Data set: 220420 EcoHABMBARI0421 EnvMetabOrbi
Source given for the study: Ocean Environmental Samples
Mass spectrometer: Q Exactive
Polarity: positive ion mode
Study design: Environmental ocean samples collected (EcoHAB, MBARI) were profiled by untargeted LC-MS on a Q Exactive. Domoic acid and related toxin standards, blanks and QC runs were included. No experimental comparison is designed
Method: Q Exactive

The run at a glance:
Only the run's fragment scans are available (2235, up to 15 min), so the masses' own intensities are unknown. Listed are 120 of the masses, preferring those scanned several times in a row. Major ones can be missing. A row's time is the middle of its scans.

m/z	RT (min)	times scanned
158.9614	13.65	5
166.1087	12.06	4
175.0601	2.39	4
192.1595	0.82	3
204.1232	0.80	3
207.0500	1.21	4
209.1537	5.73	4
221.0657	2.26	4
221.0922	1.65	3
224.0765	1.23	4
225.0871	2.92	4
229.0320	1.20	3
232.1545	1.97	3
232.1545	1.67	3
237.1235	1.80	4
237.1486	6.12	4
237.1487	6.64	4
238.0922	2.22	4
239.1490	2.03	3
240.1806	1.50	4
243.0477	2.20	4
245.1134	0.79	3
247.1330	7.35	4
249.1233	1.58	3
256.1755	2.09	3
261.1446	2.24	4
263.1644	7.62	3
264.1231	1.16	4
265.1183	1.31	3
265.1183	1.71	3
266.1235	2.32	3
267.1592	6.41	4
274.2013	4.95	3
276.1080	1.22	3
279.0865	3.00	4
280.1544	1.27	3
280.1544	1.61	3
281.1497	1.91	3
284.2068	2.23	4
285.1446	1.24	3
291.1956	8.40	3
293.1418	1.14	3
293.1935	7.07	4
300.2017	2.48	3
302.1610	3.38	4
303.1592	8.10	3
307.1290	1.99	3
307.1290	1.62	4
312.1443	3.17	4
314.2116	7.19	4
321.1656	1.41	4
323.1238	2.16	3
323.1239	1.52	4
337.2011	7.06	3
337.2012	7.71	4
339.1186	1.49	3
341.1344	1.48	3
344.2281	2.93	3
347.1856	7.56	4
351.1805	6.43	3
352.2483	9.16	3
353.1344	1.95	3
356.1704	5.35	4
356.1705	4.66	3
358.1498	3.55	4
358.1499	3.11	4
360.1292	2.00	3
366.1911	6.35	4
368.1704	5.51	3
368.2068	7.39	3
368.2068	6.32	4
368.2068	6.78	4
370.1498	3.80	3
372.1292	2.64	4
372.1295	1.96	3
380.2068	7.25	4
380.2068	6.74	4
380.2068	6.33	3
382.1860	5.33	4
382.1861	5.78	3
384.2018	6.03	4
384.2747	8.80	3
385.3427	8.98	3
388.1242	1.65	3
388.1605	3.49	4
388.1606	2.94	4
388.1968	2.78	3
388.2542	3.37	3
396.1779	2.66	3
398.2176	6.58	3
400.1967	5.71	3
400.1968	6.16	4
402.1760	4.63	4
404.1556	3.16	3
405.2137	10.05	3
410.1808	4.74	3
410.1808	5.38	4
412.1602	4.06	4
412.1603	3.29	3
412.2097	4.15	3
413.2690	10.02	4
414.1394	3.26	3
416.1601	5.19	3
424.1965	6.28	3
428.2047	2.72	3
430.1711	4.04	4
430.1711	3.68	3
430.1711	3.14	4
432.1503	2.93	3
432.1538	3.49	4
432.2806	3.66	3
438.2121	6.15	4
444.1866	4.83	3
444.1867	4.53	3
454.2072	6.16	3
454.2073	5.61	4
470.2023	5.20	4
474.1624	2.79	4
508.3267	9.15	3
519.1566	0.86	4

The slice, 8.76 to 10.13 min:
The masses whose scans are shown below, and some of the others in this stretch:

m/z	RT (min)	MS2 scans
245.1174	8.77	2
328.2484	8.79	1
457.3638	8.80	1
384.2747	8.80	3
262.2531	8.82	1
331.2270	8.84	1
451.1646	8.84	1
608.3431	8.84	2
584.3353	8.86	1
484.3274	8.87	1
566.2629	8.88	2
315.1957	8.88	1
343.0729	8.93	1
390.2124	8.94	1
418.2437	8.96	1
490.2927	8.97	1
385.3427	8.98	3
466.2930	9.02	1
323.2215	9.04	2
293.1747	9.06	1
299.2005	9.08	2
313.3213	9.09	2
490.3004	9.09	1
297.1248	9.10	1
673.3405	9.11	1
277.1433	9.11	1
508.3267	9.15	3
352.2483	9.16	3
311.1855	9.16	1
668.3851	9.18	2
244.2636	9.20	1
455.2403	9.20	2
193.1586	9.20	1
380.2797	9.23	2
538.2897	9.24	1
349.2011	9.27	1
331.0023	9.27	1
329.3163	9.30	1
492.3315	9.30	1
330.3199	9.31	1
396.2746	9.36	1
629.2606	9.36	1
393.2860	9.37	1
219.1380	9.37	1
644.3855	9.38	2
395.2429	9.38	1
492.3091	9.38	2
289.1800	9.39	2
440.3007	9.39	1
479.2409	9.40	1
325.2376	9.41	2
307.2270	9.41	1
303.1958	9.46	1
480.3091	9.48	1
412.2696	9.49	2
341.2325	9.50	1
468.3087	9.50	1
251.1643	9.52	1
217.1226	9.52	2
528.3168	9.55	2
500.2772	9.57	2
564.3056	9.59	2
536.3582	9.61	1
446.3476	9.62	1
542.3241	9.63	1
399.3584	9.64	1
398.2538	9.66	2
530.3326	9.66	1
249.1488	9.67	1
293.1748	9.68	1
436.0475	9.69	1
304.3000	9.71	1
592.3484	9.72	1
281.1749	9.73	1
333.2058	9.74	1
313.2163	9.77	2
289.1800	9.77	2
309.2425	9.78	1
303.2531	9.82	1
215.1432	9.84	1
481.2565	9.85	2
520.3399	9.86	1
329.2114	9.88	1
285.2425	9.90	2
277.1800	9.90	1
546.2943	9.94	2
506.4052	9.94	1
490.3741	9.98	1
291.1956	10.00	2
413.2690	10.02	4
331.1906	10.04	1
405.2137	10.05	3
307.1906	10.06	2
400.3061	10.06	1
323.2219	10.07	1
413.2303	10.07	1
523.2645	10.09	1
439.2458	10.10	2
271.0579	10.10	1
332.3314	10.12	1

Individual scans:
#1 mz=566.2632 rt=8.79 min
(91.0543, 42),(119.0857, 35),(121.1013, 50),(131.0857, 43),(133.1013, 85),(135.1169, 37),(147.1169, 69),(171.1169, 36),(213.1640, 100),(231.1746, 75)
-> A weak lead: SQMG 16:4, C25H40O11S, [M+NH4]+. Confidence 0.56.
Annotated peaks:
  231.1746 C16H23O+
  213.1640 C16H21+
  171.1169 C13H15+
  147.1169 C11H15+
  135.1169 C10H15+
  133.1013 C10H13+
  131.0857 C10H11+
  121.1013 C9H13+
  119.0857 C9H11+
  91.0543 C7H7+

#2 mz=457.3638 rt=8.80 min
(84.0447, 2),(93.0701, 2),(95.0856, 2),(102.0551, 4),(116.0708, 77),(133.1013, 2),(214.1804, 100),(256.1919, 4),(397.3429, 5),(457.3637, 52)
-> C25H49N2O5+; most likely C25H48N2O5 as [M+H]+. No structure assigned. Confidence 0.72.
Annotated peaks:
  457.3637 C25H49N2O5+ (precursor)
  397.3429 C23H45N2O3+ (loss of C2H4O2)
  214.1804 C12H24NO2+
  116.0708 C5H10NO2+

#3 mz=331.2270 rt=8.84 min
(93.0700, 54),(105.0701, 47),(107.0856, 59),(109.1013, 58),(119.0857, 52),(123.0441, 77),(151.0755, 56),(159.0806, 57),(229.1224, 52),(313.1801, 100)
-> Ion formula C21H31O3+; adduct and structure open. Confidence 1.00.
Annotated peaks:
  229.1224 C15H17O2+
  159.0806 C11H11O+
  151.0755 C9H11O2+
  123.0441 C7H7O2+
  119.0857 C9H11+
  109.1013 C8H13+
  107.0856 C8H11+
  105.0701 C8H9+
  93.0700 C7H9+

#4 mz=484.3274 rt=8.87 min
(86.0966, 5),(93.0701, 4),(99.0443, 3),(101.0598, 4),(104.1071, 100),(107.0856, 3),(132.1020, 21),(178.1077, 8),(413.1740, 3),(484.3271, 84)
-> Tentatively CCC=CCC=CCC=CCCCCCC(=O)OCC(O)COC(OCC[N+](C)(C)C)C(=O)[O-] or a related isomer (C26H45NO7, [M+H]+). Confidence 0.50.
Annotated peaks:
  484.3271 C26H46NO7+ (precursor)
  178.1077 C7H16NO4+
  132.1020 C6H14NO2+
  104.1071 C5H14NO+
  101.0598 C5H9O2+
  86.0966 C5H12N+

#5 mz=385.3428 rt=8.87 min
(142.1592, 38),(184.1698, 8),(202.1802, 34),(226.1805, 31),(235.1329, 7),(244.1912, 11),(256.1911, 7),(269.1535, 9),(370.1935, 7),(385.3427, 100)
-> C22H45N2O3+; most likely C22H44N2O3 as [M+H]+. No structure assigned. Confidence 0.89.
Annotated peaks:
  385.3427 C22H45N2O3+ (precursor)
  256.1911 C14H26NO3+
  244.1912 C13H26NO3+
  226.1805 C13H24NO2+
  202.1802 C11H24NO2+
  184.1698 C11H22NO+
  142.1592 C9H20N+

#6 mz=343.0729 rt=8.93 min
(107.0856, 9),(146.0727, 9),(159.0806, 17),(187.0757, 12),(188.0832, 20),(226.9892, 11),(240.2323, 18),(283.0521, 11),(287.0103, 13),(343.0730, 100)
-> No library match. No formula scored well. Neutral losses: C4H8 to 287.0103, C2H4O2 to 283.0521. Low-mass fragments fit 107.0856 C8H11+.

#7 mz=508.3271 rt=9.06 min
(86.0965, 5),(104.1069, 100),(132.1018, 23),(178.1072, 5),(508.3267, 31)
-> [M+H]+ of C28H45NO7; probably CCC=CCC=CCC=CCC=CCC=CCC(=O)OCC(O)COC(OCC[N+](C)(C)C)C(=O)[O-] or a near isomer. Confidence 0.71.
Annotated peaks:
  508.3267 C28H46NO7+ (precursor)
  178.1072 C7H16NO4+
  132.1018 C6H14NO2+
  104.1069 C5H14NO+
  86.0965 C5H12N+

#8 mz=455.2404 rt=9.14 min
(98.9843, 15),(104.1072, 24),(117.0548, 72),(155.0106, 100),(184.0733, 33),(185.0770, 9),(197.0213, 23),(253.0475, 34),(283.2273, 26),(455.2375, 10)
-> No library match. No formula scored well. Low-mass fragments fit 117.0548 C5H9O3+, 104.1072 C5H14NO+.

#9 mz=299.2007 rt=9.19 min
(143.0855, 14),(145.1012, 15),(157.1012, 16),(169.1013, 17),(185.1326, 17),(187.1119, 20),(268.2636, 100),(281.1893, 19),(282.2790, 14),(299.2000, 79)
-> Ion formula C20H27O2+; adduct and structure open. Confidence 1.00.
Annotated peaks:
  299.2000 C20H27O2+ (precursor)
  281.1893 C20H25O+ (loss of H2O)
  187.1119 C13H15O+
  185.1326 C14H17+
  169.1013 C13H13+
  157.1012 C12H13+
  145.1012 C11H13+
  143.0855 C11H11+

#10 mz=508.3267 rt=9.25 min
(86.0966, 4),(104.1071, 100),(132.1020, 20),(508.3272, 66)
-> [M+H]+ of C28H45NO7; probably CCC=CCC=CCC=CCC=CCC=CCC(=O)OCC(O)COC(OCC[N+](C)(C)C)C(=O)[O-] or a near isomer. Confidence 0.71.
Annotated peaks:
  508.3272 C28H46NO7+ (precursor)
  132.1020 C6H14NO2+
  104.1071 C5H14NO+

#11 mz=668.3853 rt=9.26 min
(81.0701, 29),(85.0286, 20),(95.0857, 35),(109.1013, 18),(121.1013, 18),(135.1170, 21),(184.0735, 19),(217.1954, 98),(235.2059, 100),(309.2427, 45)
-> Tentative composition C31H58NO14+.
Annotated peaks:
  309.2427 C19H33O3+
  235.2059 C16H27O+
  217.1954 C16H25+
  135.1170 C10H15+
  121.1013 C9H13+
  109.1013 C8H13+
  95.0857 C7H11+
  85.0286 C4H5O2+
  81.0701 C6H9+

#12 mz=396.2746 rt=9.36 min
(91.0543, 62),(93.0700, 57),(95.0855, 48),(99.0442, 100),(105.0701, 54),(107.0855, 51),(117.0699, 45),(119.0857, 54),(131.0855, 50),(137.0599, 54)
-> C22H38NO5+; most likely C22H34O5 as [M+NH4]+. No structure assigned. Confidence 0.92.
Annotated peaks:
  137.0599 C8H9O2+
  131.0855 C10H11+
  119.0857 C9H11+
  117.0699 C9H9+
  107.0855 C8H11+
  105.0701 C8H9+
  99.0442 C5H7O2+
  95.0855 C7H11+
  93.0700 C7H9+
  91.0543 C7H7+

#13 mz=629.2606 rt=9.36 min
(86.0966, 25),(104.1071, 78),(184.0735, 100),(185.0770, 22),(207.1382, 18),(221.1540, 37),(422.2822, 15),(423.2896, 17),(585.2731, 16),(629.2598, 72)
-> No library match. No formula scored well. Low-mass fragments fit 104.1071 C5H14NO+, 86.0966 C5H12N+.

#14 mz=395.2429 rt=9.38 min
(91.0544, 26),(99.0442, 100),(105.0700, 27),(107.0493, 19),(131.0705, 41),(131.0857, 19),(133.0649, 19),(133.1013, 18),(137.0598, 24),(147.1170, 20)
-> C22H35O6+; most likely C22H34O6 as [M+H]+. No structure assigned. Confidence 0.90.
Annotated peaks:
  147.1170 C11H15+
  137.0598 C8H9O2+
  133.1013 C10H13+
  133.0649 C9H9O+
  131.0857 C10H11+
  131.0705 C6H11O3+
  107.0493 C7H7O+
  105.0700 C8H9+
  99.0442 C5H7O2+
  91.0544 C7H7+

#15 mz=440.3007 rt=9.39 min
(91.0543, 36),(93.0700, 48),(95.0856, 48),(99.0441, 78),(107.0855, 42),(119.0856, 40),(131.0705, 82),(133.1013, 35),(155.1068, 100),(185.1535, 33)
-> Ion formula C24H42NO6+; adduct and structure open. Confidence 0.98.
Annotated peaks:
  185.1535 C11H21O2+
  155.1068 C9H15O2+
  133.1013 C10H13+
  131.0705 C6H11O3+
  119.0856 C9H11+
  107.0855 C8H11+
  99.0441 C5H7O2+
  95.0856 C7H11+
  93.0700 C7H9+
  91.0543 C7H7+

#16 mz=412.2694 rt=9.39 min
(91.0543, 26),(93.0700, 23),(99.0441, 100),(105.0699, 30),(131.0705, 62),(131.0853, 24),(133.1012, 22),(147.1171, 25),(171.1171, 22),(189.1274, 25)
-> C22H38NO6+; most likely C22H34O6 as [M+NH4]+. No structure assigned. Confidence 0.97.
Annotated peaks:
  189.1274 C13H17O+
  171.1171 C13H15+
  147.1171 C11H15+
  133.1012 C10H13+
  131.0853 C10H11+
  131.0705 C6H11O3+
  105.0699 C8H9+
  99.0441 C5H7O2+
  93.0700 C7H9+
  91.0543 C7H7+

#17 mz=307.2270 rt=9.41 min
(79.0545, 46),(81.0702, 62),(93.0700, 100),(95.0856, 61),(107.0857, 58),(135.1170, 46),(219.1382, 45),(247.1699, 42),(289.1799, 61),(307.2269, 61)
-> Ion formula C19H31O3+; adduct and structure open. Confidence 0.96.
Annotated peaks:
  307.2269 C19H31O3+ (precursor)
  247.1699 C16H23O2+ (loss of C3H8O)
  219.1382 C14H19O2+ (loss of C5H12O)
  135.1170 C10H15+
  107.0857 C8H11+
  95.0856 C7H11+
  93.0700 C7H9+
  81.0702 C6H9+
  79.0545 C6H7+

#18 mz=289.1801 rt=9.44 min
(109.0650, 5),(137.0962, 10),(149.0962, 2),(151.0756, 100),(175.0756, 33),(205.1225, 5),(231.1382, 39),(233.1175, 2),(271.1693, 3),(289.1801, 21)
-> Ion formula C18H25O3+; adduct and structure open. Possibly formed in the source. Confidence 1.00.
Annotated peaks:
  289.1801 C18H25O3+ (precursor)
  231.1382 C15H19O2+ (loss of C3H6O)
  205.1225 C13H17O2+ (loss of C5H8O)
  175.0756 C11H11O2+
  151.0756 C9H11O2+
  137.0962 C9H13O+
  109.0650 C7H9O+

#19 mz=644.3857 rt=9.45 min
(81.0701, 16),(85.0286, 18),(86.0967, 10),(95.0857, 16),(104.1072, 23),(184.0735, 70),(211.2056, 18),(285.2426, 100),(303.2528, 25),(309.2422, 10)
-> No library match. No formula scored well. Low-mass fragments fit 104.1072 C5H14NO+, 95.0857 C7H11+, 86.0967 C5H12N+, 85.0286 C4H5O2+, 81.0701 C6H9+.

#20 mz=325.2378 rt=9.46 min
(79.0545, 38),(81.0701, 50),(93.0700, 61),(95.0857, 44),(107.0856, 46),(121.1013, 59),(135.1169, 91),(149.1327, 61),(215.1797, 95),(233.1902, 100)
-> Probably MG 16:3, C19H32O4, as [M+H]+. Confidence 0.88.
Annotated peaks:
  233.1902 C16H25O+ (loss of C3H8O3)
  215.1797 C16H23+
  149.1327 C11H17+
  135.1169 C10H15+
  121.1013 C9H13+
  107.0856 C8H11+
  95.0857 C7H11+
  93.0700 C7H9+
  81.0701 C6H9+
  79.0545 C6H7+

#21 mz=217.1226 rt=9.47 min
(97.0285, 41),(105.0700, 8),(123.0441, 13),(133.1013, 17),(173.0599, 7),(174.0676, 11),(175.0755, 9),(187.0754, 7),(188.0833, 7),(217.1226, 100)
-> Ion formula C14H17O2+; adduct and structure open. Confidence 1.00.
Annotated peaks:
  217.1226 C14H17O2+ (precursor)
  188.0833 C12H12O2+•
  187.0754 C12H11O2+ (loss of C2H6)
  175.0755 C11H11O2+ (loss of C3H6)
  174.0676 C11H10O2+•
  173.0599 C11H9O2+ (loss of C3H8)
  133.1013 C10H13+ (loss of C4H4O2)
  123.0441 C7H7O2+ (loss of C7H10)
  105.0700 C8H9+
  97.0285 C5H5O2+

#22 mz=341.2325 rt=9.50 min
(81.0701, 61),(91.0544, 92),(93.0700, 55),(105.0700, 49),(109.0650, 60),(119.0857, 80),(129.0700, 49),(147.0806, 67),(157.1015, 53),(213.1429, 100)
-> Tentative composition C19H33O5+. Confidence 0.55.
Annotated peaks:
  157.1015 C12H13+
  147.0806 C10H11O+
  129.0700 C10H9+
  119.0857 C9H11+
  109.0650 C7H9O+
  105.0700 C8H9+
  93.0700 C7H9+
  91.0544 C7H7+
  81.0701 C6H9+

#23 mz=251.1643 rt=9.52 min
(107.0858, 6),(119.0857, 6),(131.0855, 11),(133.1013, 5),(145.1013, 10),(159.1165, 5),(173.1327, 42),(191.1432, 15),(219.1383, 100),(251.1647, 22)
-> C15H23O3+; most likely C15H22O3 as [M+H]+. No structure assigned. Confidence 0.92.
Ranked candidates for C15H22O3 [M+H]+:
  C=C1C2CCC(C)(C)C1CCC(=O)C2C(=O)OC: 6%
  3-(2-adamantyl)-2-(methoxymethyl)prop-2-enoic acid, COCC(=CC1C2CC3CC(C2)CC1C3)C(=O)O: 4%
  something else: 90%
Annotated peaks:
  251.1647 C15H23O3+ (precursor)
  219.1383 C14H19O2+ (loss of CH4O)
  191.1432 C13H19O+ (loss of C2H4O2)
  173.1327 C13H17+ (loss of C2H6O3)
  159.1165 C12H15+ (loss of C3H8O3)
  145.1013 C11H13+
  133.1013 C10H13+
  131.0855 C10H11+
  119.0857 C9H11+
  107.0858 C8H11+

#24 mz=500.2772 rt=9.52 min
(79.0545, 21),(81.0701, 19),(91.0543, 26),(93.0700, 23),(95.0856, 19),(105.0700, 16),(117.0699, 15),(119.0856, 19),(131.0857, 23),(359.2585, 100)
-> Level 3: LPE 20:5 | C25H42NO7P | [M+H]+.
Annotated peaks:
  359.2585 C23H35O3+
  131.0857 C10H11+
  119.0856 C9H11+
  117.0699 C9H9+
  105.0700 C8H9+
  95.0856 C7H11+
  93.0700 C7H9+
  91.0543 C7H7+
  81.0701 C6H9+
  79.0545 C6H7+

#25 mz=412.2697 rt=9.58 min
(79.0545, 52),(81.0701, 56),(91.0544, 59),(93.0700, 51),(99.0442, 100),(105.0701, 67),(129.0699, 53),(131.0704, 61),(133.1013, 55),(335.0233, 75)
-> C22H38NO6+; most likely C22H34O6 as [M+NH4]+. No structure assigned. Confidence 0.96.
Annotated peaks:
  133.1013 C10H13+
  131.0704 C6H11O3+
  129.0699 C10H9+
  105.0701 C8H9+
  99.0442 C5H7O2+
  93.0700 C7H9+
  91.0544 C7H7+
  81.0701 C6H9+
  79.0545 C6H7+

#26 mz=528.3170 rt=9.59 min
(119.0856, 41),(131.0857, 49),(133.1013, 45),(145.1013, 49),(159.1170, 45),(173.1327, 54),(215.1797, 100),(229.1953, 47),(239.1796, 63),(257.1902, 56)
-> Tentative composition C27H46NO9+. Confidence 0.60.
Annotated peaks:
  257.1902 C18H25O+
  239.1796 C18H23+
  229.1953 C17H25+
  215.1797 C16H23+
  173.1327 C13H17+
  159.1170 C12H15+
  145.1013 C11H13+
  133.1013 C10H13+
  131.0857 C10H11+
  119.0856 C9H11+

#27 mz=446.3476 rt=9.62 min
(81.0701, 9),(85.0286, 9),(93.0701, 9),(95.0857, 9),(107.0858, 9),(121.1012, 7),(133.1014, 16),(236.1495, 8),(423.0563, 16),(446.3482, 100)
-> Tentative composition C24H48NO6+. A better scan would help confirm this. Confidence 0.76.
Annotated peaks:
  446.3482 C24H48NO6+ (precursor)
  236.1495 C10H22NO5+
  133.1014 C10H13+
  121.1012 C9H13+
  107.0858 C8H11+
  95.0857 C7H11+
  93.0701 C7H9+
  85.0286 C4H5O2+
  81.0701 C6H9+

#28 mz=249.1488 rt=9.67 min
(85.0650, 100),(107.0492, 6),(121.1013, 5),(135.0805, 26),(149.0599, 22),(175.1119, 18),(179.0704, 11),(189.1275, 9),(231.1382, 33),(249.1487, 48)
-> C15H21O3+; most likely C15H20O3 as [M+H]+. No structure assigned. Confidence 0.90.
Annotated peaks:
  249.1487 C15H21O3+ (precursor)
  231.1382 C15H19O2+ (loss of H2O)
  189.1275 C13H17O+ (loss of C2H4O2)
  179.0704 C10H11O3+ (loss of C5H10)
  175.1119 C12H15O+ (loss of C3H6O2)
  149.0599 C9H9O2+
  135.0805 C9H11O+
  121.1013 C9H13+
  107.0492 C7H7O+
  85.0650 C5H9O+

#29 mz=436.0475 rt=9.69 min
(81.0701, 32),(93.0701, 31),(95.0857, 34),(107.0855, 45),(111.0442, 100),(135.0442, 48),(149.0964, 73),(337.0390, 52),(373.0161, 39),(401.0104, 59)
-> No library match. Ranked ion formulas (unconfirmed): C14H18N3O9S2+ 0.22. Neutral losses: H2O + NH3 to 401.0104. Low-mass fragments fit 149.0964 C10H13O+, 111.0442 C6H7O2+, 107.0855 C8H11+, 95.0857 C7H11+, 93.0701 C7H9+, 81.0701 C6H9+.

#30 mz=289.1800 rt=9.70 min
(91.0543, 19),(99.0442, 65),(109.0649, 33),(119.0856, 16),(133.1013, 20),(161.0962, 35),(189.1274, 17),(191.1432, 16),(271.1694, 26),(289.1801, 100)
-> Ion formula C18H25O3+; adduct and structure open. Confidence 1.00.
Annotated peaks:
  289.1801 C18H25O3+ (precursor)
  271.1694 C18H23O2+ (loss of H2O)
  191.1432 C13H19O+ (loss of C5H6O2)
  189.1274 C13H17O+
  161.0962 C11H13O+
  133.1013 C10H13+
  119.0856 C9H11+
  109.0649 C7H9O+
  99.0442 C5H7O2+
  91.0543 C7H7+

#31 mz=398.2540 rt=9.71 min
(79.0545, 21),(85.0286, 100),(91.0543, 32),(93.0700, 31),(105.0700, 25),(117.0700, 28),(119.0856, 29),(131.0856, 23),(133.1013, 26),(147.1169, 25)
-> Ion formula C21H36NO6+; adduct and structure open. Confidence 0.98.
Annotated peaks:
  147.1169 C11H15+
  133.1013 C10H13+
  131.0856 C10H11+
  119.0856 C9H11+
  117.0700 C9H9+
  105.0700 C8H9+
  93.0700 C7H9+
  91.0543 C7H7+
  85.0286 C4H5O2+
  79.0545 C6H7+

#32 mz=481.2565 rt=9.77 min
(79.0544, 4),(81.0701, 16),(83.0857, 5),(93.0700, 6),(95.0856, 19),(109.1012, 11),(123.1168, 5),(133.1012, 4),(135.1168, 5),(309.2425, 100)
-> Lipid LPG 16:2 (C22H41O9P, [M+H]+); chains and positions are not fixed. Confidence 0.91.
Annotated peaks:
  309.2425 C19H33O3+
  135.1168 C10H15+
  133.1012 C10H13+
  123.1168 C9H15+
  109.1012 C8H13+
  95.0856 C7H11+
  93.0700 C7H9+
  83.0857 C6H11+
  81.0701 C6H9+
  79.0544 C6H7+

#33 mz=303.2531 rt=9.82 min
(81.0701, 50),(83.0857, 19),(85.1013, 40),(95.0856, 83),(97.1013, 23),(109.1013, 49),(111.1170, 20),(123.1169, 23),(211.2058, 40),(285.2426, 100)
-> A weak lead: MG 14:0, C17H34O4, [M+H]+. Confidence 0.63.
Annotated peaks:
  285.2426 C17H33O3+ (loss of H2O)
  211.2058 C14H27O+ (loss of C3H8O3)
  123.1169 C9H15+
  111.1170 C8H15+
  109.1013 C8H13+
  97.1013 C7H13+
  95.0856 C7H11+
  85.1013 C6H13+
  83.0857 C6H11+
  81.0701 C6H9+

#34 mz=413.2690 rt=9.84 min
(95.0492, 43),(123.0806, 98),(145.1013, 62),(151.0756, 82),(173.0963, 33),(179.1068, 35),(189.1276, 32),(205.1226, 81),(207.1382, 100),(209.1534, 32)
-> Ion formula C26H37O4+; adduct and structure open. Confidence 0.98.
Annotated peaks:
  209.1534 C13H21O2+
  207.1382 C13H19O2+
  205.1226 C13H17O2+
  189.1276 C13H17O+
  179.1068 C11H15O2+
  173.0963 C12H13O+
  151.0756 C9H11O2+
  145.1013 C11H13+
  123.0806 C8H11O+
  95.0492 C6H7O+

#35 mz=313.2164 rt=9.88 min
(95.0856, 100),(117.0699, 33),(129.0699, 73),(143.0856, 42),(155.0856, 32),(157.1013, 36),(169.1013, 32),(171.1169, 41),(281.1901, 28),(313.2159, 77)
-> Ion formula C21H29O2+; adduct and structure open. Confidence 1.00.
Annotated peaks:
  313.2159 C21H29O2+ (precursor)
  281.1901 C20H25O+ (loss of CH4O)
  171.1169 C13H15+
  169.1013 C13H13+
  157.1013 C12H13+
  155.0856 C12H11+
  143.0856 C11H11+
  129.0699 C10H9+
  117.0699 C9H9+
  95.0856 C7H11+

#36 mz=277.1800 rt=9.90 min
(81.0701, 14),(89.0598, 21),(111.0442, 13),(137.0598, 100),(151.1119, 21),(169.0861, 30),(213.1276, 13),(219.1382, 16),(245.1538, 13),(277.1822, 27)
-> Ion formula C17H25O3+; adduct and structure open. Confidence 1.00.
Annotated peaks:
  277.1822 C17H25O3+ (precursor)
  245.1538 C16H21O2+ (loss of CH4O)
  219.1382 C14H19O2+ (loss of C3H6O)
  213.1276 C15H17O+
  169.0861 C9H13O3+
  151.1119 C10H15O+
  137.0598 C8H9O2+
  111.0442 C6H7O2+
  81.0701 C6H9+

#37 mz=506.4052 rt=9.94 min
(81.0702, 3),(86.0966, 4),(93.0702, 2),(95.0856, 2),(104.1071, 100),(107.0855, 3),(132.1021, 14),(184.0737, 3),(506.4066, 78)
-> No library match. Ranked ion formulas (unconfirmed): C27H56NO7+ 0.85. Low-mass fragments fit 132.1021 C6H14NO2+, 104.1071 C5H14NO+.

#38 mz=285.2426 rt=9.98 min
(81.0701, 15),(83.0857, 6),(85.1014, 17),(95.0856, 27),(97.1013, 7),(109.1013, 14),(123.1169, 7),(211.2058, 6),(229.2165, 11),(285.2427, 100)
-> Appears at about the same time as scan 33, and together they fit one molecule, C17H34O4, as [M+H]+ there and [M+H-H2O]+ here. The ion is then C17H33O3+.
Annotated peaks:
  285.2427 C17H33O3+ (precursor)
  229.2165 C14H29O2+ (loss of C3H4O)
  211.2058 C14H27O+ (loss of C3H6O2)
  123.1169 C9H15+
  109.1013 C8H13+
  97.1013 C7H13+
  95.0856 C7H11+
  85.1014 C6H13+
  83.0857 C6H11+
  81.0701 C6H9+

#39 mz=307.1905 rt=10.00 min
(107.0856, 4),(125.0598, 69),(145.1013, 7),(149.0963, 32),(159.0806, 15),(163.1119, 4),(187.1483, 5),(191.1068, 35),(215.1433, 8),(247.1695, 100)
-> Ion formula C18H27O4+; adduct and structure open. Confidence 0.99.
Annotated peaks:
  247.1695 C16H23O2+ (loss of C2H4O2)
  215.1433 C15H19O+ (loss of C3H8O3)
  191.1068 C12H15O2+
  187.1483 C14H19+
  163.1119 C11H15O+
  159.0806 C11H11O+
  149.0963 C10H13O+
  145.1013 C11H13+
  125.0598 C7H9O2+

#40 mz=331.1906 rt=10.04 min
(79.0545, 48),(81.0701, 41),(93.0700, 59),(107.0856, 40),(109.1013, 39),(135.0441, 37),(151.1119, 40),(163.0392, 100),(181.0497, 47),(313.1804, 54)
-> Ion formula C20H27O4+; adduct and structure open. Confidence 1.00.
Annotated peaks:
  313.1804 C20H25O3+ (loss of H2O)
  181.0497 C9H9O4+
  163.0392 C9H7O3+
  151.1119 C10H15O+
  135.0441 C8H7O2+
  109.1013 C8H13+
  107.0856 C8H11+
  93.0700 C7H9+
  81.0701 C6H9+
  79.0545 C6H7+

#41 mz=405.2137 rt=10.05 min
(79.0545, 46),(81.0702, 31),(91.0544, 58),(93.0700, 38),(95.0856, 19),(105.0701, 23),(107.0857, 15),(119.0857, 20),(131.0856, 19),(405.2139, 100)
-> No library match. Ranked ion formulas (unconfirmed): C20H29N4O5+ 0.50. Low-mass fragments fit 131.0856 C10H11+, 119.0857 C9H11+, 107.0857 C8H11+, 105.0701 C8H9+, 95.0856 C7H11+, 93.0700 C7H9+, 91.0544 C7H7+, 81.0702 C6H9+, 79.0545 C6H7+.

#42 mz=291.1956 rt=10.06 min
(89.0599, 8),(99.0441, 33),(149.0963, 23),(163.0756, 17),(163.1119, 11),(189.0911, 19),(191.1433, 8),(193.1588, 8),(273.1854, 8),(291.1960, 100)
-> Ion formula C18H27O3+; adduct and structure open. Confidence 1.00.
Annotated peaks:
  291.1960 C18H27O3+ (precursor)
  273.1854 C18H25O2+ (loss of H2O)
  193.1588 C13H21O+ (loss of C5H6O2)
  191.1433 C13H19O+
  189.0911 C12H13O2+
  163.1119 C11H15O+
  163.0756 C10H11O2+
  149.0963 C10H13O+
  99.0441 C5H7O2+

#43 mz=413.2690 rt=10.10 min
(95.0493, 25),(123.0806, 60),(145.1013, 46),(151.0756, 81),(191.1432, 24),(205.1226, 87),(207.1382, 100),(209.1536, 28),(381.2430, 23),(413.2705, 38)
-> Ion formula C26H37O4+; adduct and structure open. Confidence 0.98.
Annotated peaks:
  413.2705 C26H37O4+ (precursor)
  381.2430 C25H33O3+ (loss of CH4O)
  209.1536 C13H21O2+
  207.1382 C13H19O2+
  205.1226 C13H17O2+
  191.1432 C13H19O+
  151.0756 C9H11O2+
  145.1013 C11H13+
  123.0806 C8H11O+
  95.0493 C6H7O+

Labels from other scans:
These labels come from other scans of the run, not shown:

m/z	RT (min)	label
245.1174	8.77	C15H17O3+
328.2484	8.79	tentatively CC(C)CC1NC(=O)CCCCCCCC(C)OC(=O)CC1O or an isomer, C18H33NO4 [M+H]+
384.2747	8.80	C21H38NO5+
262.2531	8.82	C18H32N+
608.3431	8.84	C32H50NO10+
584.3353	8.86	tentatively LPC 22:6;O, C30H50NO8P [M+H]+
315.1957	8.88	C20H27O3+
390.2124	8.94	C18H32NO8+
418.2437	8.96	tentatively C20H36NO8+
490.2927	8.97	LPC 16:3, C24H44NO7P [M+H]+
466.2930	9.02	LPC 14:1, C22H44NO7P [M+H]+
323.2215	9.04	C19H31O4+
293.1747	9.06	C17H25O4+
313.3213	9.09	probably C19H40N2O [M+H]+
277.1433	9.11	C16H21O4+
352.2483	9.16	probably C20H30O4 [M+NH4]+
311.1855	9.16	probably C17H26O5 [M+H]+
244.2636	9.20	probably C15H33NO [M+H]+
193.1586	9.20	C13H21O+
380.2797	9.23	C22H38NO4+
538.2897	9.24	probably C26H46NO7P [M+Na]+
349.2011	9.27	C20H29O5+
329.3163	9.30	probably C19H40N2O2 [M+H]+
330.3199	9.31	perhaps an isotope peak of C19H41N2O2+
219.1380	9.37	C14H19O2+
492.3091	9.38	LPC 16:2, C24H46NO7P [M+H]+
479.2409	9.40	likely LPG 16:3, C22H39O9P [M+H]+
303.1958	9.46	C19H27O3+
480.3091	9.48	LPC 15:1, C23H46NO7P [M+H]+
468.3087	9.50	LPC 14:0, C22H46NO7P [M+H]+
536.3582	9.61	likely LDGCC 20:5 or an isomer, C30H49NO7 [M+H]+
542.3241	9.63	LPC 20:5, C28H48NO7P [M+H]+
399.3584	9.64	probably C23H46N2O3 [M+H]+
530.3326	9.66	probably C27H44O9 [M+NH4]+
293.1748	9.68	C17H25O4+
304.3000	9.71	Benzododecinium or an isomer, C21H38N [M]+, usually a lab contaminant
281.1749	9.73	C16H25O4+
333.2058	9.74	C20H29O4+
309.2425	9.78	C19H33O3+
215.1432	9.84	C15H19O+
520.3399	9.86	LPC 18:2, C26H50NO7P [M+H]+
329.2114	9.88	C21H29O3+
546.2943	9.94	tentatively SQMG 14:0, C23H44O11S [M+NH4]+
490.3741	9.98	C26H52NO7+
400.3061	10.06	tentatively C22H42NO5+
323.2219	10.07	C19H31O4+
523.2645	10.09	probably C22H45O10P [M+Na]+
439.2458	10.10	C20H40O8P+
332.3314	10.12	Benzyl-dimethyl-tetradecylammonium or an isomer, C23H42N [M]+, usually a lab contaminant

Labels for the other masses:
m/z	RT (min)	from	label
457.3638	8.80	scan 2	probably C25H48N2O5 [M+H]+
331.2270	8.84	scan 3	C21H31O3+
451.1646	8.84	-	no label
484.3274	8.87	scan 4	tentatively CCC=CCC=CCC=CCCCCCC(=O)OCC(O)COC(OCC[N+](C)(C)C)C(=O)[O-] or an isomer, C26H45NO7 [M+H]+
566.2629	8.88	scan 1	tentatively SQMG 16:4, C25H40O11S [M+NH4]+
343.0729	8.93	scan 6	no label
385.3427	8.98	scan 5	probably C22H44N2O3 [M+H]+
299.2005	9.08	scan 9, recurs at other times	C20H27O2+ (perhaps background, or a peak's tail)
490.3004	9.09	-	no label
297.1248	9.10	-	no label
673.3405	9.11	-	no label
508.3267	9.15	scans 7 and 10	likely CCC=CCC=CCC=CCC=CCC=CCC(=O)OCC(O)COC(OCC[N+](C)(C)C)C(=O)[O-] or an isomer, C28H45NO7 [M+H]+
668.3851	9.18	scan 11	tentatively C31H58NO14+
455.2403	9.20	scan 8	no label
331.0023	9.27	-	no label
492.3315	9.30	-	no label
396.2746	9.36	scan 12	probably C22H34O5 [M+NH4]+
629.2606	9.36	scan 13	no label
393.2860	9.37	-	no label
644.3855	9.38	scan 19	no label
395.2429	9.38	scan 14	probably C22H34O6 [M+H]+
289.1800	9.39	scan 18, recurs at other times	C18H25O3+ (perhaps background, or a peak's tail)
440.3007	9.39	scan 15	C24H42NO6+
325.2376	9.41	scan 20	likely MG 16:3, C19H32O4 [M+H]+
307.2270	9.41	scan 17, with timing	probably [M+H-H2O]+ of the molecule that gives 325.2376 (likely MG 16:3)
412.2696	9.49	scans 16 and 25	probably C22H34O6 [M+NH4]+
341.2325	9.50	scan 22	tentatively C19H33O5+
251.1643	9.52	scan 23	probably C15H22O3 [M+H]+
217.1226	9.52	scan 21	C14H17O2+
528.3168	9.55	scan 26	tentatively C27H46NO9+
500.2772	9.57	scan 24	LPE 20:5, C25H42NO7P [M+H]+
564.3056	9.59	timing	probably [M+Na]+ of the molecule that gives 542.3241 (LPC 20:5)
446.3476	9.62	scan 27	tentatively C24H48NO6+
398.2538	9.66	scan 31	C21H36NO6+
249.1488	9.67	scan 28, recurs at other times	probably C15H20O3 [M+H]+ (perhaps background, or a peak's tail)
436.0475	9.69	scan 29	no label
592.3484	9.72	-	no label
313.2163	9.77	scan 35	C21H29O2+
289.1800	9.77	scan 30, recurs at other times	C18H25O3+ (perhaps background, or a peak's tail)
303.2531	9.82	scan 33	tentatively MG 14:0, C17H34O4 [M+H]+
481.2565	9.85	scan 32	LPG 16:2, C22H41O9P [M+H]+
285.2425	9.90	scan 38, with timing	probably [M+H-H2O]+ of the molecule that gives 303.2531 (tentatively MG 14:0)
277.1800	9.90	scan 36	C17H25O3+
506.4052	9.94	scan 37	no label
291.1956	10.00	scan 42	C18H27O3+
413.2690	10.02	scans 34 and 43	C26H37O4+
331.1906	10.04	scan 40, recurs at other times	C20H27O4+ (perhaps background, or a peak's tail)
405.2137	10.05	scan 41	no label
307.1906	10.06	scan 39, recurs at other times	C18H27O4+ (perhaps background, or a peak's tail)
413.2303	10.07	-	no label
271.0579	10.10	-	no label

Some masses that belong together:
- At 9.41 min, 2 masses probably come from one molecule, likely MG 16:3 (C19H32O4): 325.2376 [M+H]+ and 307.2270 [M+H-H2O]+.
- At 9.63 min, 2 masses probably come from one molecule, LPC 20:5 (C28H48NO7P): 542.3241 [M+H]+ and 564.3056 [M+Na]+.
- At 9.82 min, 2 masses probably come from one molecule, tentatively MG 14:0 (C17H34O4): 303.2531 [M+H]+ and 285.2425 [M+H-H2O]+.